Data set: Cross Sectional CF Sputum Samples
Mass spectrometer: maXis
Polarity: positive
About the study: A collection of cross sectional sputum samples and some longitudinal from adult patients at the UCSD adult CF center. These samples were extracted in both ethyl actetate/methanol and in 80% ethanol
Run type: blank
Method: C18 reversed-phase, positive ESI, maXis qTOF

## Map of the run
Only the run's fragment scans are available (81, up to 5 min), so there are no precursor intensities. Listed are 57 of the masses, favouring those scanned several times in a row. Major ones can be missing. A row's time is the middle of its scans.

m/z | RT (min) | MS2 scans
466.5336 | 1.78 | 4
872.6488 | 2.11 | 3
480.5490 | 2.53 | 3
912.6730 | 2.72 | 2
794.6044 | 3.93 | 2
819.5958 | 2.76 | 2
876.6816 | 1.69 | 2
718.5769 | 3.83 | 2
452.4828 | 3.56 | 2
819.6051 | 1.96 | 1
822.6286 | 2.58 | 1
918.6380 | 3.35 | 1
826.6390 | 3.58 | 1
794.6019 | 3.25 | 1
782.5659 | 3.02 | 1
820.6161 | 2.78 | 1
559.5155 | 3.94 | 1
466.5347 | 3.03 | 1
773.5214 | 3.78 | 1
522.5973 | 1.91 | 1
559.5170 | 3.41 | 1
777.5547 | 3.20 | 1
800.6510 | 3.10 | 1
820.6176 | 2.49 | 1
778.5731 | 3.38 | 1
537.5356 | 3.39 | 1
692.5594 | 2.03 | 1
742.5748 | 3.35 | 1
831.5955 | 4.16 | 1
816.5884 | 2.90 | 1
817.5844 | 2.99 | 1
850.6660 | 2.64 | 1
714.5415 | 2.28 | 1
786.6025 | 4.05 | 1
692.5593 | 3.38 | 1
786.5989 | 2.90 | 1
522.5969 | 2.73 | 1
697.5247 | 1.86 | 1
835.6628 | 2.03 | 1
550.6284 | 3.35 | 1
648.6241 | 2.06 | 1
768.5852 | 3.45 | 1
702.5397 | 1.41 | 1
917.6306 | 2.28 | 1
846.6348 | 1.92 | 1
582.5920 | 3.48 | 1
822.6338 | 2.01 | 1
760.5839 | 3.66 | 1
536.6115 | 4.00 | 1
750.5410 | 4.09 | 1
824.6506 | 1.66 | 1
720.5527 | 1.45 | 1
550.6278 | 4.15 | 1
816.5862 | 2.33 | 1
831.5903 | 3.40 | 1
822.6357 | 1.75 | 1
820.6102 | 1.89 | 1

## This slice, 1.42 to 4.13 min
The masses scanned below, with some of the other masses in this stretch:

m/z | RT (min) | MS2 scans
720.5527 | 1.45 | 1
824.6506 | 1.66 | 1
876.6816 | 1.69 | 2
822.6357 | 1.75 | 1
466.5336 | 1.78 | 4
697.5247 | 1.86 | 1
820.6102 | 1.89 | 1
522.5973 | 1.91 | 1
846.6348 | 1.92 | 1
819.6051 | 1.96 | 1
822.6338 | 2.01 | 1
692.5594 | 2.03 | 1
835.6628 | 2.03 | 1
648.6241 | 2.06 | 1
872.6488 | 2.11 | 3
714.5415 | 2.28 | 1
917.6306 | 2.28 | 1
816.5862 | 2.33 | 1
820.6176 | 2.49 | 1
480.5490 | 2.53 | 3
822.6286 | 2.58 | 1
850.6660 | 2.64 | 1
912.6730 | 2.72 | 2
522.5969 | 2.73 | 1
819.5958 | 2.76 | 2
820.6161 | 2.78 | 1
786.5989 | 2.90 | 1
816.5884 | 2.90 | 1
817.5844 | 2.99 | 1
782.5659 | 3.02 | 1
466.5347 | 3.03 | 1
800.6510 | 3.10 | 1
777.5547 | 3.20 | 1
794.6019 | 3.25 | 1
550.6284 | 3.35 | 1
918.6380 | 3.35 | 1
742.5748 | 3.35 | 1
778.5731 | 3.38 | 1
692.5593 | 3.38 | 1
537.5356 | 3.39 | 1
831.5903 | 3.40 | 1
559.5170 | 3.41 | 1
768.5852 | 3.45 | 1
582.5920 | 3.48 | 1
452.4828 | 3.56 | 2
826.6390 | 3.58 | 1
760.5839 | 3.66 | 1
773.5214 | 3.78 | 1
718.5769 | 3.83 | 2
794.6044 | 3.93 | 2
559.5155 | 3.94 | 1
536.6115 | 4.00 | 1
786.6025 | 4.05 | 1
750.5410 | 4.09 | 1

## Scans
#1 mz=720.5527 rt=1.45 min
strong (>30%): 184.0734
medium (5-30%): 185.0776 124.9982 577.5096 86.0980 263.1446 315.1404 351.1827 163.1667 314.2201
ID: [M+H]+ of PC 31:0, C39H78NO8P (rule-based lipid annotation).
Peaks:
- 263.1446 C19H19O+

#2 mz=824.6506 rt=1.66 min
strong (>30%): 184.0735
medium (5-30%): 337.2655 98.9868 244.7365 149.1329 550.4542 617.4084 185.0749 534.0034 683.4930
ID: [M+H]+ of PC O-40:4, C48H90NO7P (rule-based lipid annotation). Only the total of carbons and double bonds is known.
Peaks:
- 149.1329 C11H17+
- 550.4542 C34H63O3P+•

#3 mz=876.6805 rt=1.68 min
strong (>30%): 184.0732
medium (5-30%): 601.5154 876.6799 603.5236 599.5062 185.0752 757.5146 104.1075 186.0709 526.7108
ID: Level 3: PC O-44:6 | C52H94NO7P | [M+H]+. Sum composition; the individual chains are not resolved.
Peaks:
- 104.1075 C5H14NO+
- 599.5062 C39H67O4+
- 601.5154 C39H69O4+
- 876.6799 C52H95NO7P+ precursor

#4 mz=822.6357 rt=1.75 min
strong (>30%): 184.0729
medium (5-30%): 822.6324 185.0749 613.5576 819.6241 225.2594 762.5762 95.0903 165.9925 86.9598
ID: ether phosphatidylcholine; PC O-40:5; C48H88NO7P; [M+H]+.
Peaks:
- 613.5576 C41H73O3+
- 762.5762 C45H81NO6P+

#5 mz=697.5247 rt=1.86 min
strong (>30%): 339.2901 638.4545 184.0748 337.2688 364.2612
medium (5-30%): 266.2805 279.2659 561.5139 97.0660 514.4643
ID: A weak lead: SM 32:1;O2, C37H75N2O6P, [M+Na]+. A better scan would help confirm this. Estimated probability 0.66.
Peaks:
- 279.2659 C17H36NaO+
- 638.4545 C34H66NNaO6P+

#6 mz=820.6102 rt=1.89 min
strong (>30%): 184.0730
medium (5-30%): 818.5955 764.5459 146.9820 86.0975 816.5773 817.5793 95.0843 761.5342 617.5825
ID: Losses from the precursor: C4H8 to 764.5459, C3H9N to 761.5342. By mass alone: 86.0975 C5H12N+. No confident formula. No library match.

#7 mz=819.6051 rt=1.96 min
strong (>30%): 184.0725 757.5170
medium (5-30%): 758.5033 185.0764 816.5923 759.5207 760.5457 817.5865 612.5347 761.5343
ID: No confident formula. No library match.

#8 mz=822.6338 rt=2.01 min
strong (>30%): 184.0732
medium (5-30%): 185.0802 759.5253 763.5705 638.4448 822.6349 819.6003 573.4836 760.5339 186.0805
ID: Likely the lipid PC O-40:5 (C48H88NO7P, [M+H]+). Estimated probability 0.84.
Peaks:
- 185.0802 C9H13O4+
- 573.4836 C37H65O4+
- 822.6349 C48H89NO7P+ precursor

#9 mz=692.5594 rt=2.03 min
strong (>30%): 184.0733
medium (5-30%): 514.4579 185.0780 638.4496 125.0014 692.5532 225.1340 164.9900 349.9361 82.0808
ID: Lipid: PC O-30:0 (C38H78NO7P, [M+H]+). Only the total of carbons and double bonds is known.

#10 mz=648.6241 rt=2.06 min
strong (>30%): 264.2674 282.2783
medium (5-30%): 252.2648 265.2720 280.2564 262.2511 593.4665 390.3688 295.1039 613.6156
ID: C42H82NO3+; most likely C42H81NO3 as [M+H]+. No structure assigned. Estimated probability 0.74.
Peaks:
- 262.2511 C18H32N+
- 264.2674 C18H34N+
- 282.2783 C18H36NO+
- 613.6156 C42H79NO+•

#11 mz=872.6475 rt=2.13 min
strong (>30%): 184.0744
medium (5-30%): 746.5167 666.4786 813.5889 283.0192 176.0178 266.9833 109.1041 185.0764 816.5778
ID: Best ion formula, uncertain: C50H92NNaO7P+. Another ion of the same compound would help confirm this. Estimated probability 0.74.
Peaks:
- 666.4786 C36H70NNaO6P+
- 746.5167 C42H76NaO7P+•

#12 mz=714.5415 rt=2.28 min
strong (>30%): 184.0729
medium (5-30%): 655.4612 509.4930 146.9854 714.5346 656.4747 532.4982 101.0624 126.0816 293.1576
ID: C40H77NO7P+; most likely C40H76NO7P as [M+H]+. No structure assigned. Estimated probability 0.74. Likely class: Glycerophospholipids.
Peaks:
- 509.4930 C33H65O3+
- 656.4747 C37H69O7P+•
- 714.5346 C40H77NO7P+ precursor

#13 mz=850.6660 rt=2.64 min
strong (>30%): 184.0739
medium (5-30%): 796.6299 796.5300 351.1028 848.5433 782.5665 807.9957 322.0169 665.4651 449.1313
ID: Level 3: PC O-42:5 | C50H92NO7P | [M+H]+.
Peaks:
- 796.6299 C47H89O7P+•

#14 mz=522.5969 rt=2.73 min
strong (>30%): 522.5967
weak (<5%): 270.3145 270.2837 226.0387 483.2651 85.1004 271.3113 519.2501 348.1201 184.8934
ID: Best ion formula, uncertain: C36H76N+.

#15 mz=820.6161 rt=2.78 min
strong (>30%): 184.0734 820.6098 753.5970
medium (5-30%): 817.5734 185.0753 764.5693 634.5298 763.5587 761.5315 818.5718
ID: ether phosphatidylcholine; PC O-40:6; C48H86NO7P; [M+H]+. Only the total of carbons and double bonds is known.
Peaks:
- 634.5298 C39H73NO3P+
- 763.5587 C45H80O7P+

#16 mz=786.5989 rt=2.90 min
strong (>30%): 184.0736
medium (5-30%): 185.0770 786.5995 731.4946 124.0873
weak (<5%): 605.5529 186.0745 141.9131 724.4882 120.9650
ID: Ion formula C44H85NO8P+; adduct and structure open. Estimated probability 1.00.

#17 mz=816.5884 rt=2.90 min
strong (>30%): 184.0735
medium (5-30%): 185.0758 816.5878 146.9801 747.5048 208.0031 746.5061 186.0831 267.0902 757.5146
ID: Best ion formula, uncertain: C48H83NO7P+. Estimated probability 0.57.
Peaks:
- 757.5146 C45H74O7P+
- 816.5878 C48H83NO7P+ precursor

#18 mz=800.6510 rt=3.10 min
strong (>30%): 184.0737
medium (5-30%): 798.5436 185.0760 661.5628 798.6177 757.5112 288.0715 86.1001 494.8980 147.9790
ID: ether phosphatidylcholine; PC O-38:2; C46H90NO7P; [M+H]+. Sum composition; the individual chains are not resolved.
Peaks:
- 147.9790 C3H3NO4P+

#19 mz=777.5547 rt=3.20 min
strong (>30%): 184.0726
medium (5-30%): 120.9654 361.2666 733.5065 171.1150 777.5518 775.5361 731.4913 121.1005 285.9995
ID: Best ion formula, uncertain: C44H78N2O7P+. Estimated probability 0.57.
Peaks:
- 121.1005 C9H13+
- 733.5065 C42H72NO7P+•
- 777.5518 C44H78N2O7P+ precursor

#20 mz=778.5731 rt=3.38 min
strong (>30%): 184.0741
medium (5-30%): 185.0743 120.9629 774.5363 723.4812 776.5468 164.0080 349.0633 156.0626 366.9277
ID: Best ion formula, uncertain: C45H81NO7P+.

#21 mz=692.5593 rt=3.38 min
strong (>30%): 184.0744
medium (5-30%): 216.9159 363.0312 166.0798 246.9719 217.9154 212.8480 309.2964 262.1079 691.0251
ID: Lipid: PC O-30:0 (C38H78NO7P, [M+H]+). Sum composition; the individual chains are not resolved.

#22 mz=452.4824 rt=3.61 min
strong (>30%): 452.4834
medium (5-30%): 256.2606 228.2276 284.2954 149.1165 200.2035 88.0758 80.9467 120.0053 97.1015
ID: Best ion formula, uncertain: C30H62NO+.

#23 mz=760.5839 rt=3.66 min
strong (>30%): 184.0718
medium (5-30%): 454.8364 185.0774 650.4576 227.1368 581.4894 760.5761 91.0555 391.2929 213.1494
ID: PC 34:1, C42H82NO8P, [M+H]+; phosphatidylcholine by its class-specific fragments.
Peaks:
- 213.1494 C12H21O3+
- 760.5761 C42H83NO8P+ precursor

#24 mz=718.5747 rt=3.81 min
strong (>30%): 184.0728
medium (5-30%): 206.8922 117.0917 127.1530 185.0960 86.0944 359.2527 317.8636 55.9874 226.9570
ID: ether phosphatidylcholine; PC O-32:1; C40H80NO7P; [M+H]+.
Peaks:
- 117.0917 C6H13O2+
- 185.0960 C13H13O+

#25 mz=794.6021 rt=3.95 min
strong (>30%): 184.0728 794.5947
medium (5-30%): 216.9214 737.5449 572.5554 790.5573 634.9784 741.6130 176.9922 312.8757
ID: Best ion formula, uncertain: C46H85NO7P+. A better scan would help confirm this.

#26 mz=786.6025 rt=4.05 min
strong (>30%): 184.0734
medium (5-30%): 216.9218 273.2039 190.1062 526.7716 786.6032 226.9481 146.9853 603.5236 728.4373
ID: Best ion formula, uncertain: C44H85NO8P+. Estimated probability 0.74.
Peaks:
- 146.9853 C4H4O4P+
- 190.1062 C8H16NO4+
- 786.6032 C44H85NO8P+ precursor

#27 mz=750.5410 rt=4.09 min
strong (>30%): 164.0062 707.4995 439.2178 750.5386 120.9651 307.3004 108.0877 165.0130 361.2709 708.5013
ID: Best ion formula, uncertain: C41H78NNaO7P+.

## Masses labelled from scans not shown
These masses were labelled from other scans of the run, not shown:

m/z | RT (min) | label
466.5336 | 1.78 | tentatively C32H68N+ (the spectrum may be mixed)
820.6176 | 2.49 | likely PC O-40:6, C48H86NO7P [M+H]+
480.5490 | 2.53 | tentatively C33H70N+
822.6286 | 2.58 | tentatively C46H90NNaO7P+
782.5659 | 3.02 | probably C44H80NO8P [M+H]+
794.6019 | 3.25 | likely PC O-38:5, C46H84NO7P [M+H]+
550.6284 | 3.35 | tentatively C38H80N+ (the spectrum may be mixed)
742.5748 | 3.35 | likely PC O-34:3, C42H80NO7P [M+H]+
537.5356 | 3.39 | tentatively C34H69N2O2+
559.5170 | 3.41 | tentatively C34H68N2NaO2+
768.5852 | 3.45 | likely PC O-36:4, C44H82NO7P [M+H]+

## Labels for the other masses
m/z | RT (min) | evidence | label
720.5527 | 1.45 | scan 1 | PC 31:0, C39H78NO8P [M+H]+
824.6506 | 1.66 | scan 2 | PC O-40:4, C48H90NO7P [M+H]+
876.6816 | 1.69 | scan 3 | PC O-44:6, C52H94NO7P [M+H]+
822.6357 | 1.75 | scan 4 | PC O-40:5, C48H88NO7P [M+H]+
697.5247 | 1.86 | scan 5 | tentatively SM 32:1;O2, C37H75N2O6P [M+Na]+
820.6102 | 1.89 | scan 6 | not assigned
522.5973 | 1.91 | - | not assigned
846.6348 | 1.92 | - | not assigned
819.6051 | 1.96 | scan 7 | not assigned
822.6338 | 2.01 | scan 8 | likely PC O-40:5, C48H88NO7P [M+H]+
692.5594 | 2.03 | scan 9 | PC O-30:0, C38H78NO7P [M+H]+
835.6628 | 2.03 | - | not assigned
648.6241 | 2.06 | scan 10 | probably C42H81NO3 [M+H]+
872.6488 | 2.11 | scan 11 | tentatively C50H92NNaO7P+
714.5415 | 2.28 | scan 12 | probably C40H76NO7P [M+H]+
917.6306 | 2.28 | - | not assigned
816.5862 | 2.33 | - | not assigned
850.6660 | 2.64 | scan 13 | PC O-42:5, C50H92NO7P [M+H]+
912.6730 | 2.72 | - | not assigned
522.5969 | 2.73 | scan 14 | tentatively C36H76N+
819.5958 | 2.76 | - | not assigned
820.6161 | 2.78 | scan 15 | PC O-40:6, C48H86NO7P [M+H]+
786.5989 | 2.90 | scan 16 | C44H85NO8P+
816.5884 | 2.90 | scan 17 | tentatively C48H83NO7P+
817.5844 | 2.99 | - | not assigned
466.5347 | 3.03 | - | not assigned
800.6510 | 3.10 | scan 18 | PC O-38:2, C46H90NO7P [M+H]+
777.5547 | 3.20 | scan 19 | tentatively C44H78N2O7P+
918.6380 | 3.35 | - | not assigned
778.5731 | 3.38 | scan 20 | tentatively C45H81NO7P+
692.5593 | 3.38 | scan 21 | PC O-30:0, C38H78NO7P [M+H]+
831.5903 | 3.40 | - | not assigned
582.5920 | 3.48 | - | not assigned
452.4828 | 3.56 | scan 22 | tentatively C30H62NO+
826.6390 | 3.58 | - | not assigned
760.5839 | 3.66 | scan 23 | PC 34:1, C42H82NO8P [M+H]+
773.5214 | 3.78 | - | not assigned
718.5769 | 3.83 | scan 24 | PC O-32:1, C40H80NO7P [M+H]+
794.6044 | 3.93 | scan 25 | tentatively C46H85NO7P+
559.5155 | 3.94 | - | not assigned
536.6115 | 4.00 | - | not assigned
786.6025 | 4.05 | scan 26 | tentatively C44H85NO8P+
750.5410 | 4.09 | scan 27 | tentatively C41H78NNaO7P+